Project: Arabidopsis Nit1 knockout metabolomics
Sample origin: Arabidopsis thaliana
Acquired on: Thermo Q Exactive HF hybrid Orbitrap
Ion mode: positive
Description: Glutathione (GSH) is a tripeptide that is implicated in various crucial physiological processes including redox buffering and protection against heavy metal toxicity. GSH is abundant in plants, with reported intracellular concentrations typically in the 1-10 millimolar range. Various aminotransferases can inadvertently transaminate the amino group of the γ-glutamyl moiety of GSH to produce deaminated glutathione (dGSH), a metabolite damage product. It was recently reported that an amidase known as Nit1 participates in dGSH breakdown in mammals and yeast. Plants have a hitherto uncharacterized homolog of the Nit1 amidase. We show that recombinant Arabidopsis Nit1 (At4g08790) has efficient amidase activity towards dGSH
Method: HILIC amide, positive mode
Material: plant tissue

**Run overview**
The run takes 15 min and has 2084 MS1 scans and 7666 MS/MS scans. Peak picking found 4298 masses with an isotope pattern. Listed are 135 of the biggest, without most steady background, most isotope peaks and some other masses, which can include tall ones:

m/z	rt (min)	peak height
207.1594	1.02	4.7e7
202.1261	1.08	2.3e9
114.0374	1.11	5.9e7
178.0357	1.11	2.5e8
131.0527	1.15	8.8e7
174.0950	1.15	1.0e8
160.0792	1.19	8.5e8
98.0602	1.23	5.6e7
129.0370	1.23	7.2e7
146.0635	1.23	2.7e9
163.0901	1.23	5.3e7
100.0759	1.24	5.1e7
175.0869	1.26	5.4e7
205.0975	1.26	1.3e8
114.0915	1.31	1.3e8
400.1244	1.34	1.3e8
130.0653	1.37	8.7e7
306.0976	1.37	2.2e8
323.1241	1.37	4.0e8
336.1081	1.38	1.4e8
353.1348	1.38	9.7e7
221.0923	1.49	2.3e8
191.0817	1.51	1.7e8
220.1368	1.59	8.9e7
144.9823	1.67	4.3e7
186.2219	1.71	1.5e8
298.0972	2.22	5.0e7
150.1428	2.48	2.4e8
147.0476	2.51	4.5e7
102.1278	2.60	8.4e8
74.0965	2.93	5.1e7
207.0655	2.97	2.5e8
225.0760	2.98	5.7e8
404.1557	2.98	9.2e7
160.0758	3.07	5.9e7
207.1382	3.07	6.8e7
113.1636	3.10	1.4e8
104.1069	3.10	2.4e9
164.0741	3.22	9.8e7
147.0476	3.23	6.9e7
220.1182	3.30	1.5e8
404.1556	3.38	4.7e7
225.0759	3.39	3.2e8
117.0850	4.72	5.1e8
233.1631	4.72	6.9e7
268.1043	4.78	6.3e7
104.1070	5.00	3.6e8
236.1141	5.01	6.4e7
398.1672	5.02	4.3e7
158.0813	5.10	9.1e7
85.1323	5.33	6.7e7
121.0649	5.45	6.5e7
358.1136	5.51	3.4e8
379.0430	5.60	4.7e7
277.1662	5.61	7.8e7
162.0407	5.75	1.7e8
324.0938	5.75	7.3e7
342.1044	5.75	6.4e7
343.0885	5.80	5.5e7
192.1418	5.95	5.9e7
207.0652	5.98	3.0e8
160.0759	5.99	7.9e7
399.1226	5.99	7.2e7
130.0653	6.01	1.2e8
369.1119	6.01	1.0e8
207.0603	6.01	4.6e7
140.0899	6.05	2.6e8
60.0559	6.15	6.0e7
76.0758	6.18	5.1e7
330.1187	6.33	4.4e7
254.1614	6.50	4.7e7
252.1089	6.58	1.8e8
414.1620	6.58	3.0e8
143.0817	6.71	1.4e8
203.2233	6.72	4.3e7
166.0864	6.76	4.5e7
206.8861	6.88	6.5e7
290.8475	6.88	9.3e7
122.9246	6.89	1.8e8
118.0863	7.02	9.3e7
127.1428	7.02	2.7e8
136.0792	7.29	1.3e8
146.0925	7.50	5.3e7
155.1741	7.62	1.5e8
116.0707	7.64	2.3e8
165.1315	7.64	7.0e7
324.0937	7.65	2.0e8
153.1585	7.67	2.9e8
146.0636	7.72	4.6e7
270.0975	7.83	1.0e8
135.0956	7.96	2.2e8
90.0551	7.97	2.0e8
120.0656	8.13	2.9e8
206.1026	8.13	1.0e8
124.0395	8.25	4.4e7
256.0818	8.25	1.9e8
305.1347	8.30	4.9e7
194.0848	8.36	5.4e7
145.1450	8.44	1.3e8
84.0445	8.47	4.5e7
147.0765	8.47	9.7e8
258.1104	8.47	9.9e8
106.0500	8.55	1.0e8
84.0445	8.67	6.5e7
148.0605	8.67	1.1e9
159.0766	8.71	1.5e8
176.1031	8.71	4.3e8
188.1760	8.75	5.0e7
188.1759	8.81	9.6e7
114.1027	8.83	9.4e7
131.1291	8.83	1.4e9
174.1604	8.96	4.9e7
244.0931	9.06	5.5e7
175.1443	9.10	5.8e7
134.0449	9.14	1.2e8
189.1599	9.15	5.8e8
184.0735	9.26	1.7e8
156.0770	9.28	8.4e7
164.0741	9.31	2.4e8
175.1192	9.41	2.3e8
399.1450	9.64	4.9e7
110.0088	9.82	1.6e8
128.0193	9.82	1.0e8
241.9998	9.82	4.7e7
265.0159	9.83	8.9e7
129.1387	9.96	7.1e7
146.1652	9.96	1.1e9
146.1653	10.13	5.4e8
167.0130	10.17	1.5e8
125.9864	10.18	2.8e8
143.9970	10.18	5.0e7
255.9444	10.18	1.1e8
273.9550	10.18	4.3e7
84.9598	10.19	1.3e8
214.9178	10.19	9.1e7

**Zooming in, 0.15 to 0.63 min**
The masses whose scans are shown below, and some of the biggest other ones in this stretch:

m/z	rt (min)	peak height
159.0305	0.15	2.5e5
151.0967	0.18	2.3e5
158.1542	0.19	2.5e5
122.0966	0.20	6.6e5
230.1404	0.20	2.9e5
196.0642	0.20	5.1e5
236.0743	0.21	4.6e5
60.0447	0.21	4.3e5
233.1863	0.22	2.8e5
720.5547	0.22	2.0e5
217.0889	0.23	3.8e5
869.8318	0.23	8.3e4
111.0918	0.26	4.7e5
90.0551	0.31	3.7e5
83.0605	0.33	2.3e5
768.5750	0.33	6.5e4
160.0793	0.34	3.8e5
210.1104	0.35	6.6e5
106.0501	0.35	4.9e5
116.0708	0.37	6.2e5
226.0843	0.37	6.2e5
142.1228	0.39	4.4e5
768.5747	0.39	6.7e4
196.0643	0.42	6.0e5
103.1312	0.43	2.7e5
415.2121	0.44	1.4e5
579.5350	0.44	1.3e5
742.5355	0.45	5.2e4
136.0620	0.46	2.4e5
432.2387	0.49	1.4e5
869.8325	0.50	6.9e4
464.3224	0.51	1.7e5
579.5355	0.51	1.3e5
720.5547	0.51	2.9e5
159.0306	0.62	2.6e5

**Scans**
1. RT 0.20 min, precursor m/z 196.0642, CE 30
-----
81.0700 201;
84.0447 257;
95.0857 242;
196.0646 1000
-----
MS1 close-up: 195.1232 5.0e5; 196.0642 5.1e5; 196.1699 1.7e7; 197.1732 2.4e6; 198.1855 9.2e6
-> [M+H]+ of C6H13NO4S, probably MES, O=S(=O)(O)CCN1CCOCC1. A better scan would help confirm this. The spectrum may be mixed.
Structure candidates for C6H13NO4S [M+H]+, most likely first: MES, O=S(=O)(O)CCN1CCOCC1, p=88% | other, p=12%
Peak assignments: 81.0700 = C6H9+ | 84.0447 = C4H6NO+ | 196.0646 = C6H14NO4S+ precursor

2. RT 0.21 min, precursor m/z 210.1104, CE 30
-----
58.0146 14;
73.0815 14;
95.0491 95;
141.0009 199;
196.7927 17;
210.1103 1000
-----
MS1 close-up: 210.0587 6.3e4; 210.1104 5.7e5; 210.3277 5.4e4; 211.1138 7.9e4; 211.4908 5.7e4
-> Tentative composition C9H17NNaO3+. This ion alone may not settle the call.

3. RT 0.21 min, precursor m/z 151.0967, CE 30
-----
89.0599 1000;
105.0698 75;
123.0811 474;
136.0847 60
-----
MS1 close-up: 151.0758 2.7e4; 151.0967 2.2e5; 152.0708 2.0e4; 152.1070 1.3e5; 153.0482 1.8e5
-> [M+H]+ of C6H14O4; best candidate, uncertain: Triethylene glycol, OCCOCCOCCO.
Structure candidates for C6H14O4 [M+H]+, most likely first: Triethylene glycol, OCCOCCOCCO, p=67% | other, p=33%
Peak assignments: 89.0599 = C4H9O2+ (C2H6O2 lost)

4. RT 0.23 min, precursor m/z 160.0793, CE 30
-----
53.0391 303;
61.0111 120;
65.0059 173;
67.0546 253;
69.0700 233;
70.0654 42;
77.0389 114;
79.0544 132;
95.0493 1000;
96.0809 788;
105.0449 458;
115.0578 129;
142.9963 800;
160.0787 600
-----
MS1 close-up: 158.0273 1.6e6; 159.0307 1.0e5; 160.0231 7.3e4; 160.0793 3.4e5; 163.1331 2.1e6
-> [M+H]+ of C7H13NOS; a weak lead is 6-methylsulfinylhexanenitrile, C[S+]([O-])CCCCCC#N or something close to it.
Structure candidates for C7H13NOS [M+H]+, most likely first: 6-methylsulfinylhexanenitrile, C[S+]([O-])CCCCCC#N, p=37% | 6-(methylthio)hexanenitrile oxide, CSCCCCCC#[N+][O-], p=7% | other, p=56%
Peak assignments: 53.0391 = C4H5+ (C3H9NOS lost) | 61.0111 = C2H5S+ (C5H9NO lost) | 65.0059 = CH5OS+ (C6H9N lost) | 67.0546 = C5H7+ (C2H7NOS lost) | 69.0700 = C5H9+ (C2H5NOS lost) | 70.0654 = C4H8N+ (C3H6OS lost) | 77.0389 = C6H5+ | 79.0544 = C6H7+ | 95.0493 = C6H7O+ | 96.0809 = C6H10N+ (CH4OS lost) | 115.0578 = C6H11S+ (CH3NO lost) | 160.0787 = C7H14NOS+ precursor

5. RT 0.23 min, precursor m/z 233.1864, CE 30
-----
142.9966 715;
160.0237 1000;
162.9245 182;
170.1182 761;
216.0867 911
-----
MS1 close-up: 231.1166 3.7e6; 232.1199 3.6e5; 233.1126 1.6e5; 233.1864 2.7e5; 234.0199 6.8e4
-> Tentative composition C11H25N2O3+. Some main peaks are unassigned, so the spectrum may be mixed.

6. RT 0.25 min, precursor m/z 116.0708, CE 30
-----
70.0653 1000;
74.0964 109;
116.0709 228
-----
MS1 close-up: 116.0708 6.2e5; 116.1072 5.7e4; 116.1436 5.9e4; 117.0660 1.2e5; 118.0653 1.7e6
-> C5H10NO2+; most likely C5H9NO2 as [M+H]+. No structure assigned.
Structure candidates for C5H9NO2 [M+H]+, most likely first: Proline, O=C(O)C1CCCN1, p=36% | Allylglycine, C=CCC(N)C(=O)O, p=3% | other, p=61%
Peak assignments: 70.0653 = C4H8N+ (CH2O2 lost) | 116.0709 = C5H10NO2+ precursor

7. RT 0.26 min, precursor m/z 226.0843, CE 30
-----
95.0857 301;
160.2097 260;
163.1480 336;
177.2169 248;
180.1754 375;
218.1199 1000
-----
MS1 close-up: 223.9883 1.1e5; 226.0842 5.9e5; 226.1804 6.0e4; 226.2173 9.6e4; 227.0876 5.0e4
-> Ion formula C9H17KNO3+; adduct and structure open. This ion alone may not settle the call.

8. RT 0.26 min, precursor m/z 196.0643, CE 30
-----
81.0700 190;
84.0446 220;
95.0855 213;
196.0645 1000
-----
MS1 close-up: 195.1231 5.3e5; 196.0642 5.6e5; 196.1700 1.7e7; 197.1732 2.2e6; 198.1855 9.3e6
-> [M+H]+ of C6H13NO4S, probably MES, O=S(=O)(O)CCN1CCOCC1. A better scan would help confirm this. The spectrum may be mixed.
Structure candidates for C6H13NO4S [M+H]+, most likely first: MES, O=S(=O)(O)CCN1CCOCC1, p=88% | other, p=12%
Peak assignments: 81.0700 = C6H9+ | 84.0446 = C4H6NO+ | 196.0645 = C6H14NO4S+ precursor

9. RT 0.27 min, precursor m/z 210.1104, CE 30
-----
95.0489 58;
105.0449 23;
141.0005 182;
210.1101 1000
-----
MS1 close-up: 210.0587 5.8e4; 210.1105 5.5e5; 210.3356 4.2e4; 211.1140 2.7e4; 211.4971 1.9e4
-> Ion formula C9H17NNaO3+; adduct and structure open. This ion alone may not settle the call.

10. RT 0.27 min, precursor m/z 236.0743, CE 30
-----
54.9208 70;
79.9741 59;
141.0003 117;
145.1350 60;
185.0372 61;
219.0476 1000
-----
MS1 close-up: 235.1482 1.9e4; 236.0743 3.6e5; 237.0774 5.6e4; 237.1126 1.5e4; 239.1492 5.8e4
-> Tentative composition C12H14NO2S+.
Peak assignments: 141.0003 = C6H5O2S+ (C6H9N lost) | 219.0476 = C12H11O2S+ (NH3 lost)

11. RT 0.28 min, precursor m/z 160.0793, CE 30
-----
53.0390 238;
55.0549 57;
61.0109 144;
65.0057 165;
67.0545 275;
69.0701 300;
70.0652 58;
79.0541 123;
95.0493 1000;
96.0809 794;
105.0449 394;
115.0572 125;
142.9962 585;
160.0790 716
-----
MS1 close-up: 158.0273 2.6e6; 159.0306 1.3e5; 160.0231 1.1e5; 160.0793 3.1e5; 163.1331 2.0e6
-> [M+H]+ of C7H13NOS; a weak lead is 6-methylsulfinylhexanenitrile, C[S+]([O-])CCCCCC#N or something close to it.
Structure candidates for C7H13NOS [M+H]+, most likely first: 6-methylsulfinylhexanenitrile, C[S+]([O-])CCCCCC#N, p=37% | 6-(methylthio)hexanenitrile oxide, CSCCCCCC#[N+][O-], p=7% | other, p=56%
Peak assignments: 53.0390 = C4H5+ (C3H9NOS lost) | 55.0549 = C4H7+ (C3H7NOS lost) | 61.0109 = C2H5S+ (C5H9NO lost) | 65.0057 = CH5OS+ (C6H9N lost) | 67.0545 = C5H7+ (C2H7NOS lost) | 69.0701 = C5H9+ (C2H5NOS lost) | 70.0652 = C4H8N+ (C3H6OS lost) | 79.0541 = C6H7+ | 95.0493 = C6H7O+ | 96.0809 = C6H10N+ (CH4OS lost) | 115.0572 = C6H11S+ (CH3NO lost) | 160.0790 = C7H14NOS+ precursor

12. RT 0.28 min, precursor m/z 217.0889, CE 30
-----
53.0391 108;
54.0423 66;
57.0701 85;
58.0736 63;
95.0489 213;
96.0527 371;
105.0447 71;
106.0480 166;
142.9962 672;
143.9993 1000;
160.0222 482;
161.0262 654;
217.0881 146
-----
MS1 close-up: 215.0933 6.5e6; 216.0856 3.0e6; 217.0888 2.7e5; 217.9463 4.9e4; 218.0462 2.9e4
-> Reads as magnesium adduct ion (MgC4H16N3O4Na+).

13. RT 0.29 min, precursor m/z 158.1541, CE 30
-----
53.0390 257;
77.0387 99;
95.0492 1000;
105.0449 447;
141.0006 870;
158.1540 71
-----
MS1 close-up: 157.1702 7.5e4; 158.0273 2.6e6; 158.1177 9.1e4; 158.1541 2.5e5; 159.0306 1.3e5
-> Tentative composition C9H20NO+. This spectrum alone may not be enough to confirm it. Some main peaks are unassigned, so the spectrum may be mixed. The spectrum may be mixed.

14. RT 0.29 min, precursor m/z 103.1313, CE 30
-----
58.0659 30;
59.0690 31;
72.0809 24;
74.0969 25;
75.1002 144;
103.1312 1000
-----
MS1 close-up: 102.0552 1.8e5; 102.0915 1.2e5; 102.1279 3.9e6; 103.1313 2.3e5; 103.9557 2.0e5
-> Ion formula C6H16N+; adduct and structure open. What was isolated is the M+1 isotope of that ion.

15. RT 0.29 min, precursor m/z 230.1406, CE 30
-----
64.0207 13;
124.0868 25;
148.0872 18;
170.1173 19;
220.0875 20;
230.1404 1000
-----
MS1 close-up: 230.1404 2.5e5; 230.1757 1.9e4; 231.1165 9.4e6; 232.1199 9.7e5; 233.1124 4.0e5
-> Tentative composition C12H16N5+. A better scan would help confirm this.

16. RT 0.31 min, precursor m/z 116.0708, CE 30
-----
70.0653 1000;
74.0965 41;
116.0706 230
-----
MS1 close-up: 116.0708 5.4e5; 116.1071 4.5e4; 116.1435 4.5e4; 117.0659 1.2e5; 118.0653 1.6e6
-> C5H10NO2+; most likely C5H9NO2 as [M+H]+. No structure assigned.
Structure candidates for C5H9NO2 [M+H]+, most likely first: Proline, O=C(O)C1CCCN1, p=36% | Allylglycine, C=CCC(N)C(=O)O, p=3% | other, p=61%
Peak assignments: 70.0653 = C4H8N+ (CH2O2 lost) | 116.0706 = C5H10NO2+ precursor

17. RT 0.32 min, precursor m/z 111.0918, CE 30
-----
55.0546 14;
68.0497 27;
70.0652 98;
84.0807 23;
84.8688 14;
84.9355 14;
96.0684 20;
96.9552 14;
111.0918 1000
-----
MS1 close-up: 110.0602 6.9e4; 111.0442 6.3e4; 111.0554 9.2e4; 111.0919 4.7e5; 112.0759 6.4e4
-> Ion formula C6H11N2+; adduct and structure open.
Peak assignments: 55.0546 = C4H7+ (C2H4N2 lost) | 68.0497 = C4H6N+ (C2H5N lost) | 70.0652 = C4H8N+ (C2H3N lost) | 84.0807 = C5H10N+ (HCN lost) | 111.0918 = C6H11N2+ precursor

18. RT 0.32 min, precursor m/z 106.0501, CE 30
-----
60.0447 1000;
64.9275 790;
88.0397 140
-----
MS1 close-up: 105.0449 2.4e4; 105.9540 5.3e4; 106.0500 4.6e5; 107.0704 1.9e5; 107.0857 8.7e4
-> C3H8NO3+; most likely C3H7NO3 as [M+H]+. No structure assigned. Likely class: Carboxylic acids and derivatives.
Structure candidates for C3H7NO3 [M+H]+, most likely first: SERINE, NC(CO)C(=O)O, p=41% | other, p=59%
Peak assignments: 60.0447 = C2H6NO+ (CH2O2 lost) | 88.0397 = C3H6NO2+ (H2O lost)

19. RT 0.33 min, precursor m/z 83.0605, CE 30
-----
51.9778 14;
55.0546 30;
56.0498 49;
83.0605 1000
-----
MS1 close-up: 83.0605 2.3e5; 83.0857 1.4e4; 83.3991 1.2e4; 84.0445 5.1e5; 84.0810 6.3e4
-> C4H7N2+; most likely C4H6N2 as [M+H]+. No structure assigned.
Structure candidates for C4H6N2 [M+H]+, most likely first: Fomepizole, Cc1cn[nH]c1, p=15% | 4-methylimidazole, Cc1cnc[nH]1, p=3% | 1-Methylimidazole, Cn1ccnc1, p=3% | other, p=79%
Peak assignments: 56.0498 = C3H6N+ (HCN lost) | 83.0605 = C4H7N2+ precursor

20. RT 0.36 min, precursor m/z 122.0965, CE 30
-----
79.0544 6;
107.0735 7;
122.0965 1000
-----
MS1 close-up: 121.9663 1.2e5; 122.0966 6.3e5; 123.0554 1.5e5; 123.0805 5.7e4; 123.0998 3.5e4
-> C8H12N+; most likely C8H11N as [M+H]+. No structure assigned. A better scan would help confirm this.
Structure candidates for C8H11N [M+H]+, most likely first: 2,5-Xylidine, Cc1ccc(C)c(N)c1, p=31% | 2,6-Xylidine, Cc1cccc(C)c1N, p=9% | 2,4,6-Trimethylpyridine, Cc1cc(C)nc(C)c1, p=9% | 3,5-Xylidine, Cc1cc(C)cc(N)c1, p=9% | 2,4-Dimethylaniline, Cc1ccc(N)c(C)c1, p=8% | other, p=34%
Peak assignments: 79.0544 = C6H7+ (C2H5N lost) | 107.0735 = C7H9N+• | 122.0965 = C8H12N+ precursor

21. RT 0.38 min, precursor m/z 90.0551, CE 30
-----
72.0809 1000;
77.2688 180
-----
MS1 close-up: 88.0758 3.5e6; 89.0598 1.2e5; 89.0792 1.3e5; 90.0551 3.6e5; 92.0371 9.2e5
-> Ion formula C3H8NO2+; adduct and structure open. A better scan would help confirm this. Some main peaks are unassigned, so the spectrum may be mixed.

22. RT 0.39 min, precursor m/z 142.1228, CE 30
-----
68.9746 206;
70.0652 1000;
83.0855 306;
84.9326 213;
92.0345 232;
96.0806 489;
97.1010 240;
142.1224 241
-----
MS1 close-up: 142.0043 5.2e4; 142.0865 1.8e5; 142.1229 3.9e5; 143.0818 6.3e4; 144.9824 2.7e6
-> Ion formula C8H16NO+; adduct and structure open.
Structure candidates for C8H17NO2 [M+H-H2O]+, most likely first: Pregabalin, CC(C)CC(CN)CC(=O)O, p=18% | other, p=82%
Peak assignments: 70.0652 = C4H8N+ (C4H8O lost) | 83.0855 = C6H11+ (C2H5NO lost) | 96.0806 = C6H10N+ (C2H6O lost) | 97.1010 = C7H13+ (CH3NO lost) | 142.1224 = C8H16NO+ precursor

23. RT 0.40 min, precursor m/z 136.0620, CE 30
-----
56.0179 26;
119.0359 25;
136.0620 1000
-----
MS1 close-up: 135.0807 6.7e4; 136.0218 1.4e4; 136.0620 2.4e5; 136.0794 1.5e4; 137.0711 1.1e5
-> Ion formula C5H6N5+; adduct and structure open.

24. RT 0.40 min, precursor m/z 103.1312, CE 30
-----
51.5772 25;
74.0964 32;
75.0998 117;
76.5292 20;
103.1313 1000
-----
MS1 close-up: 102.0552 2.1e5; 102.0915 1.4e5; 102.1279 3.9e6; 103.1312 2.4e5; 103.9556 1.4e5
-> Ion formula C6H16N+; adduct and structure open. What was isolated is the M+1 isotope of that ion.

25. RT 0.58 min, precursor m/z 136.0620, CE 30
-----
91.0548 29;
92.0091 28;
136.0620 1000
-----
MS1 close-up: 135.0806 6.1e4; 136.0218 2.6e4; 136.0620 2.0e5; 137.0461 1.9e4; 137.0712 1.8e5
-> Tentative composition C5H6N5+. A better scan would help confirm this.

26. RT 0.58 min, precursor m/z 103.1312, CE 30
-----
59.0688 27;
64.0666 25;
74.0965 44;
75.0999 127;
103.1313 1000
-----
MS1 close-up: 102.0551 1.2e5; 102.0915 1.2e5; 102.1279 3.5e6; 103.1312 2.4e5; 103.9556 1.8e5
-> Ion formula C6H16N+; adduct and structure open. What was isolated is the M+1 isotope of that ion.

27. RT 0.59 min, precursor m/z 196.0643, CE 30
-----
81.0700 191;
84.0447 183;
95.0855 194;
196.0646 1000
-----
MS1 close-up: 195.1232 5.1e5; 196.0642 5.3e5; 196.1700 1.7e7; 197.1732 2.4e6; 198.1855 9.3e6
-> Tentative composition C6H14NO4S+. A better scan would help confirm this. The spectrum may be mixed.
Peak assignments: 81.0700 = C6H9+ | 84.0447 = C4H6NO+ | 196.0646 = C6H14NO4S+ precursor

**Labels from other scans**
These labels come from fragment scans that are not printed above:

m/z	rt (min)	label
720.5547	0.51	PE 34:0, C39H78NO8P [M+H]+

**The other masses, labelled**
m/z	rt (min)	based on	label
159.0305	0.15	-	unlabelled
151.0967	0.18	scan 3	tentatively Triethylene glycol, C6H14O4 [M+H]+, usually a lab contaminant
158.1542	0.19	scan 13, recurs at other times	tentatively C9H20NO+ (the spectrum may be mixed) (perhaps background, or a peak's tail)
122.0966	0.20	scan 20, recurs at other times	probably C8H11N [M+H]+ (perhaps background, or a peak's tail)
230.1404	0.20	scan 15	tentatively C12H16N5+
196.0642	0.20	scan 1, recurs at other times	likely MES, C6H13NO4S [M+H]+ (the spectrum may be mixed), usually a lab contaminant (perhaps background, or a peak's tail)
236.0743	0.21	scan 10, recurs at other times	tentatively C12H14NO2S+ (perhaps background, or a peak's tail)
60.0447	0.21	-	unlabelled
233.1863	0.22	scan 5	tentatively C11H25N2O3+ (the spectrum may be mixed)
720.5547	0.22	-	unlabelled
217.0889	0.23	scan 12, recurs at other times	probably a magnesium adduct ion (perhaps background, or a peak's tail)
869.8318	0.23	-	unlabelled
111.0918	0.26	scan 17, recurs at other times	C6H11N2+ (perhaps background, or a peak's tail)
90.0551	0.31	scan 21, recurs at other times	probably C3H8NO2+ (the spectrum may be mixed) (perhaps background, or a peak's tail)
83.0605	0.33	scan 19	probably C4H6N2 [M+H]+
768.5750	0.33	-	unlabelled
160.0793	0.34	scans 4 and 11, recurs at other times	tentatively 6-methylsulfinylhexanenitrile or an isomer, C7H13NOS [M+H]+ (perhaps background, or a peak's tail)
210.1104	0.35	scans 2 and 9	tentatively C9H17NNaO3+
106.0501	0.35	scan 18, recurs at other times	probably C3H7NO3 [M+H]+ (perhaps background, or a peak's tail)
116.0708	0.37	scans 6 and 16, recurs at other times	probably C5H9NO2 [M+H]+ (perhaps background, or a peak's tail)
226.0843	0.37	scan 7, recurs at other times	probably C9H17KNO3+ (perhaps background, or a peak's tail)
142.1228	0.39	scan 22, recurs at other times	C8H16NO+ (perhaps background, or a peak's tail)
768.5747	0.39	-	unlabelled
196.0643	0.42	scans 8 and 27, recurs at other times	likely MES, C6H13NO4S [M+H]+ (the spectrum may be mixed), usually a lab contaminant (perhaps background, or a peak's tail)
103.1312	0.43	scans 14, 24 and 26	perhaps an isotope peak of C6H16N+
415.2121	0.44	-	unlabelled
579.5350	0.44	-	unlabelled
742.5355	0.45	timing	probably [M+Na]+ of the molecule that gives 720.5547 (PE 34:0)
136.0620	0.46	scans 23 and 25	probably C5H6N5+
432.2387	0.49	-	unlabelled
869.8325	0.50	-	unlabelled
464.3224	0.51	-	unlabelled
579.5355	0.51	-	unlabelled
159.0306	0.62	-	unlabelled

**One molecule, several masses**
- At 0.51 min, 2 masses probably come from one molecule, PE 34:0 (C39H78NO8P): 720.5547 [M+H]+ and 742.5355 [M+Na]+.